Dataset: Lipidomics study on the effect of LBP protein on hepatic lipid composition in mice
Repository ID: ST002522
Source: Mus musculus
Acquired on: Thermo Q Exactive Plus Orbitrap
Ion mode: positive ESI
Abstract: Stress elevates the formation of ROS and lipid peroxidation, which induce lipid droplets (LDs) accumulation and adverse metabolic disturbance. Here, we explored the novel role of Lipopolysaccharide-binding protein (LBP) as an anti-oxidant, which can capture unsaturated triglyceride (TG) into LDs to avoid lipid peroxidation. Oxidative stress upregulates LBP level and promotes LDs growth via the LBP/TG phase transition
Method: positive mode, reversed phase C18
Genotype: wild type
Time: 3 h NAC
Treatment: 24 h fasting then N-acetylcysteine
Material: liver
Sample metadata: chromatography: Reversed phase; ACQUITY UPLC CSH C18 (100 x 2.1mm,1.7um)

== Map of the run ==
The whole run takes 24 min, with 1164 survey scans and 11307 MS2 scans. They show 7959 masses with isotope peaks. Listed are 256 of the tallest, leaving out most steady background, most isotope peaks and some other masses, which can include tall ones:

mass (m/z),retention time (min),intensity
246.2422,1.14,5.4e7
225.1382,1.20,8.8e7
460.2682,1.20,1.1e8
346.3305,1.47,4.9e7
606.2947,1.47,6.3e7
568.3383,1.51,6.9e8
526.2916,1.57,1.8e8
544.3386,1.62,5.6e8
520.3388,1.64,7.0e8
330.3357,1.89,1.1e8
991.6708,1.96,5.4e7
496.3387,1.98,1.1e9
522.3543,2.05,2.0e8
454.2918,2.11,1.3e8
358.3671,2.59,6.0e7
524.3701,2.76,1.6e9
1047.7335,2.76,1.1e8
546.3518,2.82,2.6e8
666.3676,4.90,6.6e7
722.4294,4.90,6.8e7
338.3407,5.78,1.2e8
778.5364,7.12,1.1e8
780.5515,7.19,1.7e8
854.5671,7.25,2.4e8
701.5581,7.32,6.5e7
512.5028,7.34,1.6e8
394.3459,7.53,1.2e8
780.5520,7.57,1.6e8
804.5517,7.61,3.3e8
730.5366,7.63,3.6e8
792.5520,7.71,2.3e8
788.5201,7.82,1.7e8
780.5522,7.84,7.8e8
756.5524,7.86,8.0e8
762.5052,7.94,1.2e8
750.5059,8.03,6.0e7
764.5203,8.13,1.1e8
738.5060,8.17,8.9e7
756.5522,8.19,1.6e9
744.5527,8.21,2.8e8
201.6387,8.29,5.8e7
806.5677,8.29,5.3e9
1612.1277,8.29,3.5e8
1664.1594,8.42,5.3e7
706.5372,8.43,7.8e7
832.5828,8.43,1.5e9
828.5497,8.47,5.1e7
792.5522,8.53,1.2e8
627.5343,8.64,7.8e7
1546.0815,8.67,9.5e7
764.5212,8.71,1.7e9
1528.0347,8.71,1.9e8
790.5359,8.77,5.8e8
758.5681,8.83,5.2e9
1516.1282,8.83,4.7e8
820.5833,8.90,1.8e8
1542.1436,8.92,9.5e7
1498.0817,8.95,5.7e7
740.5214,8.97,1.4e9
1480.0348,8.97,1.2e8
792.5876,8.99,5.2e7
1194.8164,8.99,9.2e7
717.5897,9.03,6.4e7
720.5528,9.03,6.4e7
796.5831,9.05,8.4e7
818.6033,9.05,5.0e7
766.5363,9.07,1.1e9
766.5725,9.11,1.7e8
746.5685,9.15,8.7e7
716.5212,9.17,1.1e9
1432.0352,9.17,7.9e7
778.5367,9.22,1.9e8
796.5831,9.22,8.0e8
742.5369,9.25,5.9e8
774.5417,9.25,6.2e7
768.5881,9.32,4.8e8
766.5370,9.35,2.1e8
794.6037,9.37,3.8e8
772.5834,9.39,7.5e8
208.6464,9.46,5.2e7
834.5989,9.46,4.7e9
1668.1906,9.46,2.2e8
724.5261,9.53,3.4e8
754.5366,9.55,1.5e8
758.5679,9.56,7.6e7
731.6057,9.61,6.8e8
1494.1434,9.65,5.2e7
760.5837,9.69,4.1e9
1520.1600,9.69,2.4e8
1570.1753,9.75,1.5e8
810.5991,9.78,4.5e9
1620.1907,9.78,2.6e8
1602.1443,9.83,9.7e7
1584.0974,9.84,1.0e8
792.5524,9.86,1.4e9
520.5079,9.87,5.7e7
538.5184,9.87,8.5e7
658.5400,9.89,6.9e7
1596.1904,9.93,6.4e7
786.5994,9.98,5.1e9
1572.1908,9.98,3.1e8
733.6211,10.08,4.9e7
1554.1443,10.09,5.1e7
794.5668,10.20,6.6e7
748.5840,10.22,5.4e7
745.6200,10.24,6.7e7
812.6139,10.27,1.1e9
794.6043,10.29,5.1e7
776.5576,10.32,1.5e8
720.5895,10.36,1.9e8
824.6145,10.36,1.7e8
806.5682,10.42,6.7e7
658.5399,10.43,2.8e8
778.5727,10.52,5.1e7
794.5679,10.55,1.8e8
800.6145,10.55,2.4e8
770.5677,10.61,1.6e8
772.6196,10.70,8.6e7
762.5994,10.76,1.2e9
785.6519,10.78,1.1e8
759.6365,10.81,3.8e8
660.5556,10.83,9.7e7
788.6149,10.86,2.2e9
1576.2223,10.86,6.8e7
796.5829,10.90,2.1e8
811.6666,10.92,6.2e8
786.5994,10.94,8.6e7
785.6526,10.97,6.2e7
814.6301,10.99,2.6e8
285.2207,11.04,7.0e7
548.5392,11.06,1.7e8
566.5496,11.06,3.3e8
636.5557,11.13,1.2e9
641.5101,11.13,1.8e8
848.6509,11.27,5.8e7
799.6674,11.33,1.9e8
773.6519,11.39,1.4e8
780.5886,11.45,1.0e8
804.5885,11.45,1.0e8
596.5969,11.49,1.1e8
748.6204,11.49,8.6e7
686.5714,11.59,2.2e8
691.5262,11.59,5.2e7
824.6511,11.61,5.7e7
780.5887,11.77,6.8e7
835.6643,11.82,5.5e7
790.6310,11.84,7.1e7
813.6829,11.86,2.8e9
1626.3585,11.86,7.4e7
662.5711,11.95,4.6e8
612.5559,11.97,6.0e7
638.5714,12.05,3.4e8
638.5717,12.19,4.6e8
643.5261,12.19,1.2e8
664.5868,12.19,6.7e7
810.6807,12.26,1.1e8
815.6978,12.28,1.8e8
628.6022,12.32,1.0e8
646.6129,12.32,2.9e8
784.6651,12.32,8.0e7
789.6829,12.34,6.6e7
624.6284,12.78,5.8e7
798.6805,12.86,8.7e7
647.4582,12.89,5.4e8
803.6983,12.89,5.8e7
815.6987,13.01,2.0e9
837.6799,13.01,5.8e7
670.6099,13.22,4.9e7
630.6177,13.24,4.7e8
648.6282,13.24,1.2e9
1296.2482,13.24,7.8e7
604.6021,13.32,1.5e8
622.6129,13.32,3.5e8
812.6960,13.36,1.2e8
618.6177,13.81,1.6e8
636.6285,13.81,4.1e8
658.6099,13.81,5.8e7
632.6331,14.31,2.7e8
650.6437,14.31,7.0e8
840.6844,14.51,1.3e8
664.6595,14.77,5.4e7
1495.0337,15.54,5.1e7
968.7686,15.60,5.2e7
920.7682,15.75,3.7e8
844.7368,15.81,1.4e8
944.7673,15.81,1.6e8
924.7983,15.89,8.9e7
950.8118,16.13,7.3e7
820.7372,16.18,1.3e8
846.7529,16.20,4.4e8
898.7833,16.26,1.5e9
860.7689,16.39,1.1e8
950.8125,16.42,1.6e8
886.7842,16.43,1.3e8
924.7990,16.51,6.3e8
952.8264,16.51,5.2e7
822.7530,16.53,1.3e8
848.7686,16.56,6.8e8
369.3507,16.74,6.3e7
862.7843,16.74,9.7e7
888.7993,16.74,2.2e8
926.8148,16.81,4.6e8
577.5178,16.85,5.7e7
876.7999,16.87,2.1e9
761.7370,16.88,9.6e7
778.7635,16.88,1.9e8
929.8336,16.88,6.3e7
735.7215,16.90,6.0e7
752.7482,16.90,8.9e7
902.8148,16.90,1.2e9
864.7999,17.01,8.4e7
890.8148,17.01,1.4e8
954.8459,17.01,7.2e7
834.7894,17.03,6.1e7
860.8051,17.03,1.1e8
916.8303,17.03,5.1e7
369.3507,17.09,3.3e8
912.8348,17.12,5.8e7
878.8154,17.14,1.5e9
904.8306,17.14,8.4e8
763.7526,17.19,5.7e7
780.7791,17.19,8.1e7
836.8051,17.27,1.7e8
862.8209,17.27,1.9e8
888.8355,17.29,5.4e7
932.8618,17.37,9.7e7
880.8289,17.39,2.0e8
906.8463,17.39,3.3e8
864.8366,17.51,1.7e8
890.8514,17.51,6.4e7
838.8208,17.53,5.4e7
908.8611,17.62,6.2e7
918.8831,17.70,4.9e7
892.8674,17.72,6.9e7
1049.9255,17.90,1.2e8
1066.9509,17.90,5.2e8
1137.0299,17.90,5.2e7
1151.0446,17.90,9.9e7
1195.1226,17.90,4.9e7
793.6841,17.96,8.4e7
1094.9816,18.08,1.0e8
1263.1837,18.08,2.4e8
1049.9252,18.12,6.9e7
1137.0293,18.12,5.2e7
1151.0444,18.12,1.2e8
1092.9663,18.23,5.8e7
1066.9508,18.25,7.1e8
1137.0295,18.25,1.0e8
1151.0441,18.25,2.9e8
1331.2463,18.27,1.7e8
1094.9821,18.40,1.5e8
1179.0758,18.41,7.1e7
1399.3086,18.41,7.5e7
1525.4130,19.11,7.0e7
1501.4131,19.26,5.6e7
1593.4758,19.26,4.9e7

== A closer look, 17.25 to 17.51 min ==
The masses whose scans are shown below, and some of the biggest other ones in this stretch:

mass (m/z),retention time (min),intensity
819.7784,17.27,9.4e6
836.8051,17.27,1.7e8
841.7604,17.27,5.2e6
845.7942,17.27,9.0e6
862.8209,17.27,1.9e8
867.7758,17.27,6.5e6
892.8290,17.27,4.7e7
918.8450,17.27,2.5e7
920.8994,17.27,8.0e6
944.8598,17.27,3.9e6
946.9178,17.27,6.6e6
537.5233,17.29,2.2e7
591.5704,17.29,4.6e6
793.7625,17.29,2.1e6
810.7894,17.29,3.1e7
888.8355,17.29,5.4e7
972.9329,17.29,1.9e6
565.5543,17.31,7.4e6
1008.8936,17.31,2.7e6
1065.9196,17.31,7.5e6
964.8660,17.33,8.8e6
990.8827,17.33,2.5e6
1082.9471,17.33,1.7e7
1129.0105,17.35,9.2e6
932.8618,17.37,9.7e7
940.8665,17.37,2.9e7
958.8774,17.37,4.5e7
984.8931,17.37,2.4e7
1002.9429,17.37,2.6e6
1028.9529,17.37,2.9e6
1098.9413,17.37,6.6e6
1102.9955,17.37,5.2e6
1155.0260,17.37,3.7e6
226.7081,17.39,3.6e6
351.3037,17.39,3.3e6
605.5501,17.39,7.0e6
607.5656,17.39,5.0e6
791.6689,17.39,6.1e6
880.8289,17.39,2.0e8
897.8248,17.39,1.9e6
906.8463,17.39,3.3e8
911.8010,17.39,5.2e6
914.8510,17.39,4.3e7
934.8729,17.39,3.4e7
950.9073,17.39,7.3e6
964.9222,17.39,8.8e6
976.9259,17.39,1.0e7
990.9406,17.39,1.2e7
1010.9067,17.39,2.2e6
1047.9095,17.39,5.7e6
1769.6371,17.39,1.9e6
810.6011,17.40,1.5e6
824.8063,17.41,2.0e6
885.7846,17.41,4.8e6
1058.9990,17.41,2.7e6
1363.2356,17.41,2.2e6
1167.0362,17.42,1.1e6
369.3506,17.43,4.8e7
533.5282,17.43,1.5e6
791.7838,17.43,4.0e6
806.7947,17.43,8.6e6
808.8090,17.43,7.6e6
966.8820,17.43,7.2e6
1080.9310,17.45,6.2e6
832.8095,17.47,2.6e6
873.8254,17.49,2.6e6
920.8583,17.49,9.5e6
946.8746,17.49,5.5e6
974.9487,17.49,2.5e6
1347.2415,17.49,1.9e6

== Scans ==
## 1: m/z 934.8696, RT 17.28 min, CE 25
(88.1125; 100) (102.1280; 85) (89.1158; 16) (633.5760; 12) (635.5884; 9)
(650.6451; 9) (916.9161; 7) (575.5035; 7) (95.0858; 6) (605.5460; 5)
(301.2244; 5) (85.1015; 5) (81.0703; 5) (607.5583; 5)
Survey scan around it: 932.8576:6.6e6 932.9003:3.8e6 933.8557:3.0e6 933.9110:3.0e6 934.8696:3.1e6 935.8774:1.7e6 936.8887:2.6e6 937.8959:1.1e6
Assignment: The ion is C59H114NO6+. Estimated probability 0.93. Class: Glycerolipids. What was isolated is the M+2 isotope of that ion.

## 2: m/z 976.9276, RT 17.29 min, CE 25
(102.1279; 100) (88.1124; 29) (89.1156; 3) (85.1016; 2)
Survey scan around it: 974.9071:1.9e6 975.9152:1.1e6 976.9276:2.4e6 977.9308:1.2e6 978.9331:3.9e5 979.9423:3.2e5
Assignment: Ion formula probably C62H122NO6+. Estimated probability 0.82.

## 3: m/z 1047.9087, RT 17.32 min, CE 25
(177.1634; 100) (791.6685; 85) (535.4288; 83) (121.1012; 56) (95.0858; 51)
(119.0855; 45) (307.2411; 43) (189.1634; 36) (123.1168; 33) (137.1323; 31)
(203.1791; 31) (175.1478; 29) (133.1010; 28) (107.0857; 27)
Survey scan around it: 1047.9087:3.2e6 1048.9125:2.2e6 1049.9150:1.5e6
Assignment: Small ions: 137.1323 C10H17+, 133.1010 C10H13+, 123.1168 C9H15+, 121.1012 C9H13+, 119.0855 C9H11+, 107.0857 C8H11+, 95.0858 C7H11+. No confident formula. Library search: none.

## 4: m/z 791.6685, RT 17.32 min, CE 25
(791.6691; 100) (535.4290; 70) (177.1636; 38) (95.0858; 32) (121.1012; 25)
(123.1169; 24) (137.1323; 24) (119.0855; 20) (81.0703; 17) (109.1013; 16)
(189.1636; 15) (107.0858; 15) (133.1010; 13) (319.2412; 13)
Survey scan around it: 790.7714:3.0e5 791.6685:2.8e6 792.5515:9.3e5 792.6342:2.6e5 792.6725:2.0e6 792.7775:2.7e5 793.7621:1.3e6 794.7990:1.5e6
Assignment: Small ions: 137.1323 C10H17+, 133.1010 C10H13+, 123.1169 C9H15+, 121.1012 C9H13+, 119.0855 C9H11+, 109.1013 C8H13+, 107.0858 C8H11+, 95.0858 C7H11+, 81.0703 C6H9+. No confident formula. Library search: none.

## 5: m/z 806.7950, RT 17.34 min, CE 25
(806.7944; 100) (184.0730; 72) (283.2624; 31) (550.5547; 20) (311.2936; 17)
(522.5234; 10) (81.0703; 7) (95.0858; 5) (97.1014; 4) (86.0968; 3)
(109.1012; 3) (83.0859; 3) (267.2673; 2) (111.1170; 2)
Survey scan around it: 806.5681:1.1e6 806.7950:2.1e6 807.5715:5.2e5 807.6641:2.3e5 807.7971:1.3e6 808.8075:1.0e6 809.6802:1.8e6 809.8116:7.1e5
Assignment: Small ions: 97.1014 C7H13+, 95.0858 C7H11+, 81.0703 C6H9+. No confident formula. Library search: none.

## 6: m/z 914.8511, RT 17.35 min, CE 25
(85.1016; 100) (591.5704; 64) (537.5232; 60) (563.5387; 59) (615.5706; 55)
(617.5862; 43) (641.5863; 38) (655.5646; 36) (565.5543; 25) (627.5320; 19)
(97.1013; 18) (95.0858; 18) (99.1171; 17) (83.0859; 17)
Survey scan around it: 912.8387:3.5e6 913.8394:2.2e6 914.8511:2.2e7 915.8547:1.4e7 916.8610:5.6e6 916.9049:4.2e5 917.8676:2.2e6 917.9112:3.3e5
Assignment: Ion C59H112NO5+, likely [M+NH4]+ of C59H108O5; structure open. Estimated probability 0.85. Class: Glycerolipids.
Assigned peaks: 83.0859 C6H11+; 85.1016 C6H13+; 95.0858 C7H11+; 97.1013 C7H13+; 99.1171 C7H15+; 537.5232 C35H69O3+; 563.5387 C37H71O3+; 565.5543 C37H73O3+; 591.5704 C39H75O3+; 615.5706 C41H75O3+; 617.5862 C41H77O3+; 641.5863 C43H77O3+

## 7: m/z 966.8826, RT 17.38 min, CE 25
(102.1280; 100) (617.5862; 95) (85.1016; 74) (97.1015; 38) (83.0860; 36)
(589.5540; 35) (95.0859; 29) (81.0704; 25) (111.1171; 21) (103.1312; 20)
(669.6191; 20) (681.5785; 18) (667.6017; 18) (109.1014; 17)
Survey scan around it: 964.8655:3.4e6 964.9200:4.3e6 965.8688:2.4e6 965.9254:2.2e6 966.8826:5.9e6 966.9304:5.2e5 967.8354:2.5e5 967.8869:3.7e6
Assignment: Ion formula probably C63H116NO5+. Estimated probability 0.59.
Assigned peaks: 81.0704 C6H9+; 83.0860 C6H11+; 85.1016 C6H13+; 95.0859 C7H11+; 97.1015 C7H13+; 109.1014 C8H13+; 111.1171 C8H15+; 589.5540 C39H73O3+; 617.5862 C41H77O3+; 667.6017 C45H79O3+; 669.6191 C45H81O3+

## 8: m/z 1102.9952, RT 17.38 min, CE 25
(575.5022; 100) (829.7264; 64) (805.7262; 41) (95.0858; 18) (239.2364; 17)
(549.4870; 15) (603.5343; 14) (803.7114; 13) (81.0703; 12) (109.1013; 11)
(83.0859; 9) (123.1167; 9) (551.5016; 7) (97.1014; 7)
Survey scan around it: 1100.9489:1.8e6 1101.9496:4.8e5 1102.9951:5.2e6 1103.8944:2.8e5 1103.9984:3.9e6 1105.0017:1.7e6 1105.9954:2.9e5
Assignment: Ion formula probably C69H132NO8+. Estimated probability 0.58.
Assigned peaks: 81.0703 C6H9+; 83.0859 C6H11+; 95.0858 C7H11+; 97.1014 C7H13+; 109.1013 C8H13+; 123.1167 C9H15+; 239.2364 C16H31O+; 803.7114 C51H95O6+; 805.7262 C51H97O6+; 829.7264 C53H97O6+

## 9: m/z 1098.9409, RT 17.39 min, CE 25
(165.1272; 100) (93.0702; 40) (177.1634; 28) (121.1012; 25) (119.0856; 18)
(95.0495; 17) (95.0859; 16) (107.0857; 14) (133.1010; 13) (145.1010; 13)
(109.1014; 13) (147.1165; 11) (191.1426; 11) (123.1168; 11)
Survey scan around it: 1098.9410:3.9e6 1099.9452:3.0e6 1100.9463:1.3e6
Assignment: Small ions: 147.1165 C11H15+, 145.1010 C11H13+, 133.1010 C10H13+, 123.1168 C9H15+, 121.1012 C9H13+, 119.0856 C9H11+, 109.1014 C8H13+, 107.0857 C8H11+, 95.0859 C7H11+, 95.0495 C6H7O+, 93.0702 C7H9+. No confident formula. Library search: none.

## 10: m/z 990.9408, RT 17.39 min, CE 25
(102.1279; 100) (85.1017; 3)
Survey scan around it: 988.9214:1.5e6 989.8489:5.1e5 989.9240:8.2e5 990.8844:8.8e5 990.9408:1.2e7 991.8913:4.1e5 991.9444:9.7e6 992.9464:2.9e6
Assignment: Ion formula probably C63H124NO6+. Estimated probability 0.57.

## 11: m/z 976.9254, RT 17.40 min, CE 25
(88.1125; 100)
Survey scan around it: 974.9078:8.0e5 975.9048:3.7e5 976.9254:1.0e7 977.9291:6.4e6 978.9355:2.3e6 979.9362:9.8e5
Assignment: Ion formula probably C62H122NO6+. A better scan would help confirm this. Estimated probability 0.80.

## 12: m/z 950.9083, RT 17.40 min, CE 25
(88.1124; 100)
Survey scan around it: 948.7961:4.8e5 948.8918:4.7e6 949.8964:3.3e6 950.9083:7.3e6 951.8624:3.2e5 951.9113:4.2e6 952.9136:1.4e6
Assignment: Ion formula probably C60H120NO6+. Estimated probability 0.88.

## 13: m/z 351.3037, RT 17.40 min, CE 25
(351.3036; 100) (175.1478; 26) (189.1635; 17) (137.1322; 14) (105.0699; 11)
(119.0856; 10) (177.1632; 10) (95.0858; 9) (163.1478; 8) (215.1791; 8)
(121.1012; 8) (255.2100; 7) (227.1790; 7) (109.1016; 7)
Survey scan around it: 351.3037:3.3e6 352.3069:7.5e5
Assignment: Formula candidates: C26H39+, score 0.89. Assuming C26H39+: assigned ions: 255.2100 C19H27+, 227.1790 C17H23+, 215.1791 C16H23+, 189.1635 C14H21+, 177.1632 C13H21+, 175.1478 C13H19+, 163.1478 C12H19+, 137.1322 C10H17+, 121.1012 C9H13+, 119.0856 C9H11+, 109.1016 C8H13+, 105.0699 C8H9+, 95.0858 C7H11+. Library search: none.

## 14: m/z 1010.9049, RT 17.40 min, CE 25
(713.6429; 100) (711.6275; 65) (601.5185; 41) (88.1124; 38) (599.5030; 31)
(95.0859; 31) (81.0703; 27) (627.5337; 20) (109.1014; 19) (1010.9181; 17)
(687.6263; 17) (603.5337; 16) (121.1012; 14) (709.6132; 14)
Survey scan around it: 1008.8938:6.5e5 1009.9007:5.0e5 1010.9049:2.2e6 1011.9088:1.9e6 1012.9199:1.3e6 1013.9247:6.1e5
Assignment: The ion is C65H120NO6+. Estimated probability 0.92. Class: Glycerolipids.
Assigned peaks: 81.0703 C6H9+; 95.0859 C7H11+; 109.1014 C8H13+; 121.1012 C9H13+; 599.5030 C39H67O4+; 601.5185 C39H69O4+; 603.5337 C39H71O4+; 627.5337 C41H71O4+; 709.6132 C47H81O4+; 711.6275 C47H83O4+; 713.6429 C47H85O4+; 1010.9181 precursor

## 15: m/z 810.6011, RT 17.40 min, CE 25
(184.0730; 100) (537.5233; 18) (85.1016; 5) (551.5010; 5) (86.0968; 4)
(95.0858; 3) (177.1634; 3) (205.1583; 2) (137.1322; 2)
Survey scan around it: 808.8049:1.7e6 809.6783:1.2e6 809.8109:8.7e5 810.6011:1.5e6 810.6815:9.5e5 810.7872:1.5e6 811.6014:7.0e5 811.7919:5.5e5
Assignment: Ion C46H85NO8P+, likely [M+H]+ of C46H84NO8P; structure open. Estimated probability 0.93. Class: Glycerophospholipids.
Assigned peaks: 85.1016 C6H13+; 184.0730 C5H15NO4P+; 537.5233 C35H69O3+

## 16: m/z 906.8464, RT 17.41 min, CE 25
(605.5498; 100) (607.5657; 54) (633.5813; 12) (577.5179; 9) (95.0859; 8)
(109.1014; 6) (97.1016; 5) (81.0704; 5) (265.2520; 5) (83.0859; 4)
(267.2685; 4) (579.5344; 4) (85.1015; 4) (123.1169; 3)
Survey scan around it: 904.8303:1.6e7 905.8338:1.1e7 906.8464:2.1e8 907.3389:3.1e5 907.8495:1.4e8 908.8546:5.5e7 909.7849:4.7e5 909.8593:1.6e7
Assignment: triacylglycerol; TG 54:1; C57H108O6; [M+NH4]+.
Assigned peaks: 81.0704 C6H9+; 83.0859 C6H11+; 95.0859 C7H11+; 97.1016 C7H13+; 109.1014 C8H13+; 265.2520 C18H33O+; 267.2685 C18H35O+; 577.5179 C37H69O4+; 605.5498 C39H73O4+; 607.5657 C39H75O4+; 633.5813 C41H77O4+

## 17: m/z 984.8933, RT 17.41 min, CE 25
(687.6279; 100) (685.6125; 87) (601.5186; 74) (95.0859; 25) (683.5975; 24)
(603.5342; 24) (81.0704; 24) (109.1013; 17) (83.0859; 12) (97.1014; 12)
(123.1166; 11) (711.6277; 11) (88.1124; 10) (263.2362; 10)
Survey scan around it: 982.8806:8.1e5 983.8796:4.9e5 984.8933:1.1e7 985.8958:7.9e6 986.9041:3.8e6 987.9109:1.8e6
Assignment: The ion is C63H118NO6+. Estimated probability 1.00. Class: Glycerolipids.
Assigned peaks: 81.0704 C6H9+; 83.0859 C6H11+; 95.0859 C7H11+; 97.1014 C7H13+; 109.1013 C8H13+; 123.1166 C9H15+; 263.2362 C18H31O+; 601.5186 C39H69O4+; 603.5342 C39H71O4+; 683.5975 C45H79O4+; 685.6125 C45H81O4+; 687.6279 C45H83O4+; 711.6277 C47H83O4+

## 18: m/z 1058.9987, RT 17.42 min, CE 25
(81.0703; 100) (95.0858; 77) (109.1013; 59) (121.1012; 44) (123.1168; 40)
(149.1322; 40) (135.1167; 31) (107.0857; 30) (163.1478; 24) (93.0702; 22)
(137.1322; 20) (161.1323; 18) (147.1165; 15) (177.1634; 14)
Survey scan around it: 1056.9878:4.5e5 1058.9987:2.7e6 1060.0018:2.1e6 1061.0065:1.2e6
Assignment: Small ions: 163.1478 C12H19+, 161.1323 C12H17+, 149.1322 C11H17+, 147.1165 C11H15+, 137.1322 C10H17+, 135.1167 C10H15+, 123.1168 C9H15+, 121.1012 C9H13+, 109.1013 C8H13+, 107.0857 C8H11+, 95.0858 C7H11+, 93.0702 C7H9+, 81.0703 C6H9+. No confident formula. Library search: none.

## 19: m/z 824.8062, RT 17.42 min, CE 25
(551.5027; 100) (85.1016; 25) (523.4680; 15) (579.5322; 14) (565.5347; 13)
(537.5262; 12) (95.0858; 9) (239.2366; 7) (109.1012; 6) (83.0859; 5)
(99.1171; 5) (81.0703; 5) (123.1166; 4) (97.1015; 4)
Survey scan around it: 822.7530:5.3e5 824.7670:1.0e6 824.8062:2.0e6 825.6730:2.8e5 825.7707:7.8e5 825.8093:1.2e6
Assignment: Ion formula probably C52H106NO5+. Some main peaks are unassigned, so the spectrum may be mixed.

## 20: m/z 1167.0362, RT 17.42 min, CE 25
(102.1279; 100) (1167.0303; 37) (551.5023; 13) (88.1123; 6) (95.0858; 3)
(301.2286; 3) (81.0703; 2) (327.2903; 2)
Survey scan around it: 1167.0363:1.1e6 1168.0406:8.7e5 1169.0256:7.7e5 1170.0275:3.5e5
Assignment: Small ions: 102.1279 C6H16N+, 88.1123 C5H14N+. No confident formula. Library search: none.

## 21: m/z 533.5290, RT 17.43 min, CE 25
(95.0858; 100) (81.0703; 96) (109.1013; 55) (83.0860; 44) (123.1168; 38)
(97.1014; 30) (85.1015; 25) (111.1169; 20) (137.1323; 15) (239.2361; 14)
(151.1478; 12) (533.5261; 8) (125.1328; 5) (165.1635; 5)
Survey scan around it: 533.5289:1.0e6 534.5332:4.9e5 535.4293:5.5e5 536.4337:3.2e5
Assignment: Ion C36H69O2+, likely [M+H]+ of C36H68O2; structure open. Estimated probability 0.71.
Assigned peaks: 81.0703 C6H9+; 83.0860 C6H11+; 85.1015 C6H13+; 95.0858 C7H11+; 97.1014 C7H13+; 109.1013 C8H13+; 111.1169 C8H15+; 123.1168 C9H15+; 125.1328 C9H17+; 137.1323 C10H17+; 151.1478 C11H19+; 165.1635 C12H21+; 533.5261 precursor

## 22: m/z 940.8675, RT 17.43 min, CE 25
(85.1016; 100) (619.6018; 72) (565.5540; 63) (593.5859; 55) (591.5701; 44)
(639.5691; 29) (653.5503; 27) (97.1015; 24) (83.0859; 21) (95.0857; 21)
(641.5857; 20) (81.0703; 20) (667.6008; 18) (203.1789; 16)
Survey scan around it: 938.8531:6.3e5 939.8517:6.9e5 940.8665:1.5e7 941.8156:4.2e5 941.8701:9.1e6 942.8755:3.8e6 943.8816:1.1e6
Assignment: Ion formula probably C61H114NO5+.
Assigned peaks: 81.0703 C6H9+; 83.0859 C6H11+; 85.1016 C6H13+; 95.0857 C7H11+; 97.1015 C7H13+; 203.1789 C15H23+; 565.5540 C37H73O3+; 591.5701 C39H75O3+; 593.5859 C39H77O3+; 619.6018 C41H79O3+; 641.5857 C43H77O3+; 667.6008 C45H79O3+

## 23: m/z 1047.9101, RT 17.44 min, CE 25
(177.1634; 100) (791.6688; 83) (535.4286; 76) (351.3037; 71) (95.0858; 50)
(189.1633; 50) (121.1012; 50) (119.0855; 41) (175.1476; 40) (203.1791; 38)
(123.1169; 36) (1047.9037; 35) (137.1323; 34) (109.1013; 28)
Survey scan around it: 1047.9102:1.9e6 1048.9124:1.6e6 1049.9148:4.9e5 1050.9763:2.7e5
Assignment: Small ions: 137.1323 C10H17+, 123.1169 C9H15+, 121.1012 C9H13+, 119.0855 C9H11+, 109.1013 C8H13+, 95.0858 C7H11+. No confident formula. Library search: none.

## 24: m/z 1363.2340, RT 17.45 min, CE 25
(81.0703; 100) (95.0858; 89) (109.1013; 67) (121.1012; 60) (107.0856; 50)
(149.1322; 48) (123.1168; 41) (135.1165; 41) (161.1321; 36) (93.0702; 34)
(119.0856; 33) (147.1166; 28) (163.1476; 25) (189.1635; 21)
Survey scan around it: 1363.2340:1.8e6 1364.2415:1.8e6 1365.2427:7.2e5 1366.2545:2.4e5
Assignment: Small ions: 161.1321 C12H17+, 149.1322 C11H17+, 147.1166 C11H15+, 135.1165 C10H15+, 123.1168 C9H15+, 121.1012 C9H13+, 119.0856 C9H11+, 109.1013 C8H13+, 107.0856 C8H11+, 95.0858 C7H11+, 93.0702 C7H9+, 81.0703 C6H9+. No confident formula. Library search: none.

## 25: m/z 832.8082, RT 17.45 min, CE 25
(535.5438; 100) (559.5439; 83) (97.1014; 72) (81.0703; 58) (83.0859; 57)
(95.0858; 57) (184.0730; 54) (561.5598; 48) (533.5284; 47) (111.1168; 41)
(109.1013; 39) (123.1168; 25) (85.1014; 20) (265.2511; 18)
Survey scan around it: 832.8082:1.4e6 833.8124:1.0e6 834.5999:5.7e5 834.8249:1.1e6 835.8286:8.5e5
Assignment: Formula C54H102O4 ([M+NH4]+), rings plus double bonds: 4. No structure assigned.
Assigned peaks: 81.0703 C6H9+; 83.0859 C6H11+; 85.1014 C6H13+; 95.0858 C7H11+; 97.1014 C7H13+; 109.1013 C8H13+; 111.1168 C8H15+; 123.1168 C9H15+; 533.5284 C36H69O2+; 535.5438 C36H71O2+; 559.5439 C38H71O2+; 561.5598 C38H73O2+

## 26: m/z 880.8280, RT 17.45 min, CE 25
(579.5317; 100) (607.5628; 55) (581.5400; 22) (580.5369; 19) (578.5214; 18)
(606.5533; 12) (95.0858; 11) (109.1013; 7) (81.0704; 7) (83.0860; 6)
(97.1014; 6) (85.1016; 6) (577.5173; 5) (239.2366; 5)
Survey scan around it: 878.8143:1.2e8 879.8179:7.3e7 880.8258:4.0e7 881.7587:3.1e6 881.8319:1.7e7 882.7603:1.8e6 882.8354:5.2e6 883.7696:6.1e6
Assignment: The ion is best explained as C55H110NO6+.
Assigned peaks: 81.0704 C6H9+; 83.0860 C6H11+; 85.1016 C6H13+; 95.0858 C7H11+; 97.1014 C7H13+; 109.1013 C8H13+; 239.2366 C16H31O+

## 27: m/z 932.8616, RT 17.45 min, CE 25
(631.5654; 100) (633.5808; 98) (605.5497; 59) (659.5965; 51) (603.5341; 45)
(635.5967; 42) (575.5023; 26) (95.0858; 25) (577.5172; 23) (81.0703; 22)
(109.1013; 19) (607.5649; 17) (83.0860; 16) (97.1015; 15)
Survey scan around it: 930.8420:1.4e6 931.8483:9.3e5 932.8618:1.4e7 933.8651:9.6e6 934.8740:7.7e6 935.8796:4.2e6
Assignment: Level 3: TG 56:2 | C59H110O6 | [M+NH4]+.
Assigned peaks: 81.0703 C6H9+; 83.0860 C6H11+; 95.0858 C7H11+; 97.1015 C7H13+; 109.1013 C8H13+; 575.5023 C37H67O4+; 603.5341 C39H71O4+; 605.5497 C39H73O4+; 607.5649 C39H75O4+; 631.5654 C41H75O4+; 633.5808 C41H77O4+; 635.5967 C41H79O4+; 659.5965 C43H79O4+

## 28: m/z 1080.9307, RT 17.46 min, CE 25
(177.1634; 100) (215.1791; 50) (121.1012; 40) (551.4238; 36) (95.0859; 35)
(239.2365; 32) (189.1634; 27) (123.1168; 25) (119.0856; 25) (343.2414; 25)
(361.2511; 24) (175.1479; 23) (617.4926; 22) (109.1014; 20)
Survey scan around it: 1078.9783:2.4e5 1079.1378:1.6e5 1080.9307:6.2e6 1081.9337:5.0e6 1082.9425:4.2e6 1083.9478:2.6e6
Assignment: Ion formula probably C67H127KNO6+. Another ion of the same compound would help confirm this. Estimated probability 0.82.
Assigned peaks: 95.0859 C7H11+; 109.1014 C8H13+; 119.0856 C9H11+; 121.1012 C9H13+; 123.1168 C9H15+; 175.1479 C13H19+; 177.1634 C13H21+; 189.1634 C14H21+; 215.1791 C16H23+; 239.2365 C16H31O+; 361.2511 C21H38KO2+; 617.4926 C37H70KO4+

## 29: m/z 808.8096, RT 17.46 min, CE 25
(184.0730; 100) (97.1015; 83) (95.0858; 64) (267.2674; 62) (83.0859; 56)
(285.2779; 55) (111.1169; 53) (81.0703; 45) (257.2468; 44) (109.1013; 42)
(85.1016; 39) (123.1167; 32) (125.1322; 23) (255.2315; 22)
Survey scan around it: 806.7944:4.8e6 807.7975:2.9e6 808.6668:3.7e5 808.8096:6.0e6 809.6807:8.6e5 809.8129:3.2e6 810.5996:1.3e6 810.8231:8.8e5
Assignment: Small ions: 125.1322 C9H17+, 123.1167 C9H15+, 111.1169 C8H15+, 109.1013 C8H13+, 97.1015 C7H13+, 95.0858 C7H11+, 85.1016 C6H13+, 83.0859 C6H11+, 81.0703 C6H9+. No confident formula. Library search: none.

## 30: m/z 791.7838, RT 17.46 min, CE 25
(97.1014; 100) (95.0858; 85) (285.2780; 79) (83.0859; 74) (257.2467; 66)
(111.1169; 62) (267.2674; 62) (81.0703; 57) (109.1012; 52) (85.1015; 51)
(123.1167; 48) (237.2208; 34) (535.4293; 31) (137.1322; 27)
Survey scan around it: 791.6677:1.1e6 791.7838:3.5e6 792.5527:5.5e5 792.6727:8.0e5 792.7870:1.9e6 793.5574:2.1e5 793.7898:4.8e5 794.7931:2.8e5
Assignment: Small ions: 137.1322 C10H17+, 123.1167 C9H15+, 111.1169 C8H15+, 109.1012 C8H13+, 97.1014 C7H13+, 95.0858 C7H11+, 85.1015 C6H13+, 83.0859 C6H11+, 81.0703 C6H9+. No confident formula. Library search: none.

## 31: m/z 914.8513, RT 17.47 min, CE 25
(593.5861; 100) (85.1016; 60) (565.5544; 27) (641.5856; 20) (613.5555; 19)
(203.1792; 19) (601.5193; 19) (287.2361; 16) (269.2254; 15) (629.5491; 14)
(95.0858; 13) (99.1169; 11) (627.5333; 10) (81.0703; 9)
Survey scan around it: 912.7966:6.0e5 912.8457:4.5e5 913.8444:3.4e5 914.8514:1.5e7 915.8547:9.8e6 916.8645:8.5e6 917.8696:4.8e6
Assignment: Ion formula probably C59H112NO5+.
Assigned peaks: 81.0703 C6H9+; 85.1016 C6H13+; 95.0858 C7H11+; 99.1169 C7H15+; 203.1792 C15H23+; 565.5544 C37H73O3+; 593.5861 C39H77O3+; 601.5193 C39H69O4+; 613.5555 C41H73O3+; 629.5491 C41H73O4+; 641.5856 C43H77O3+

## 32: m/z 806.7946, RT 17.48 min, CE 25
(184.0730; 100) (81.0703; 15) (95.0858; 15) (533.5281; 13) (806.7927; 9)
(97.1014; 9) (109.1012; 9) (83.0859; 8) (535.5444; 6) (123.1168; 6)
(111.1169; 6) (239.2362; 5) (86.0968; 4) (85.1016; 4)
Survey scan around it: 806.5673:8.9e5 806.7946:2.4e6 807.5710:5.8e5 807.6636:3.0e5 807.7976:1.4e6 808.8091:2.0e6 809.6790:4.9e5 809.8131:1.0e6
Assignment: Small ions: 123.1168 C9H15+, 111.1169 C8H15+, 109.1012 C8H13+, 97.1014 C7H13+, 95.0858 C7H11+, 83.0859 C6H11+, 81.0703 C6H9+. No confident formula. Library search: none.

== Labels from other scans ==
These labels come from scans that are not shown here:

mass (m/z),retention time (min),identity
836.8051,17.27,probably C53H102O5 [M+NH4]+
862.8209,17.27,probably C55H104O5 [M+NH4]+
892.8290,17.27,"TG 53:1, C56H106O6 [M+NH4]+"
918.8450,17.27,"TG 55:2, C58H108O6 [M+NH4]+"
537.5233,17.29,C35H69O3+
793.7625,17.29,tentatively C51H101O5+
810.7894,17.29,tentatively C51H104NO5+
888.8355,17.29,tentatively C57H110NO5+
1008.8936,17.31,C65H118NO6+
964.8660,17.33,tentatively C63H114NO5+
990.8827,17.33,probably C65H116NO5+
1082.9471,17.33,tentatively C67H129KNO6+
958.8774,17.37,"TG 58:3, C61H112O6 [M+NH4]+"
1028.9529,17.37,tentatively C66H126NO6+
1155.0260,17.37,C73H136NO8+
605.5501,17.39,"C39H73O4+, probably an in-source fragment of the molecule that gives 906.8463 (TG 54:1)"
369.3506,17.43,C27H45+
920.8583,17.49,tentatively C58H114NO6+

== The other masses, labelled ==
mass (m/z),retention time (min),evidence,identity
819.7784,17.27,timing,probably [M+H]+ of the molecule that gives 836.8051 (C53H102O5)
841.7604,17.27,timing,probably [M+Na]+ of the molecule that gives 836.8051 (C53H102O5)
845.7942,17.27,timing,probably [M+H]+ of the molecule that gives 862.8209 (C55H104O5)
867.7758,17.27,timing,probably [M+Na]+ of the molecule that gives 862.8209 (C55H104O5)
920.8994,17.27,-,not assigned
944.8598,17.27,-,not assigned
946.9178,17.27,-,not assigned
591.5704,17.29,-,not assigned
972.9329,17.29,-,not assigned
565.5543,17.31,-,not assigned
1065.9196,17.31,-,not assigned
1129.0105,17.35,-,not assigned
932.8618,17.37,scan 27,"TG 56:2, C59H110O6 [M+NH4]+"
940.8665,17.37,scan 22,tentatively C61H114NO5+
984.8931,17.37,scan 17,C63H118NO6+
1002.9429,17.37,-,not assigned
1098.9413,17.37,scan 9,not assigned
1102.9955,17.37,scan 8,tentatively C69H132NO8+
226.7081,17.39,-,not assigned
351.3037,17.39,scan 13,not assigned
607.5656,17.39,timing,probably an in-source fragment of the molecule that gives 906.8463 (TG 54:1)
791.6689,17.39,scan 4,not assigned
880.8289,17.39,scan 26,C55H110NO6+
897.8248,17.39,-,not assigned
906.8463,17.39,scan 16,"TG 54:1, C57H108O6 [M+NH4]+"
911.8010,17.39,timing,probably [M+Na]+ of the molecule that gives 906.8463 (TG 54:1)
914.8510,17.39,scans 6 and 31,probably C59H108O5 [M+NH4]+
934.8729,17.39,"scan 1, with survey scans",probably an isotope peak of 932.8618
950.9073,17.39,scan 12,tentatively C60H120NO6+
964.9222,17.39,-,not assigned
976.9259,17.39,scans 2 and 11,tentatively C62H122NO6+
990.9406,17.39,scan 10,tentatively C63H124NO6+
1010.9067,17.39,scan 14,C65H120NO6+
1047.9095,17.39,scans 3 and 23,not assigned
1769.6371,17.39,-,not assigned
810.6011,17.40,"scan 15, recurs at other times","probably C46H84NO8P [M+H]+ (perhaps background, or a peak's tail)"
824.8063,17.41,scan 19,tentatively C52H106NO5+ (the spectrum may be mixed)
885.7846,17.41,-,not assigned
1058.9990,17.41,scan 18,not assigned
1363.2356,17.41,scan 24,not assigned
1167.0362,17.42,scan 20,not assigned
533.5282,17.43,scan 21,probably C36H68O2 [M+H]+
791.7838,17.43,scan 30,not assigned
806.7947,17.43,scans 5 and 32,not assigned
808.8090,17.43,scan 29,not assigned
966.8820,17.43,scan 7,tentatively C63H116NO5+
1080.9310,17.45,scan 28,tentatively C67H127KNO6+
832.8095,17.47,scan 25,probably C54H102O4 [M+NH4]+
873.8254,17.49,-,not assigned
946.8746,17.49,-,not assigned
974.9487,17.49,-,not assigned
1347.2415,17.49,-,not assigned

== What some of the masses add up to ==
- At 17.27 min, 3 masses probably come from one molecule, C55H104O5: 862.8209 [M+NH4]+, 845.7942 [M+H]+ and 867.7758 [M+Na]+.
- At 17.27 min, 3 masses probably come from one molecule, C53H102O5: 836.8051 [M+NH4]+, 819.7784 [M+H]+ and 841.7604 [M+Na]+.
- At 17.39 min, 4 masses probably come from one molecule, TG 54:1 (C57H108O6): 906.8463 [M+NH4]+, 911.8010 [M+Na]+, 605.5501 fragment and 607.5656 fragment.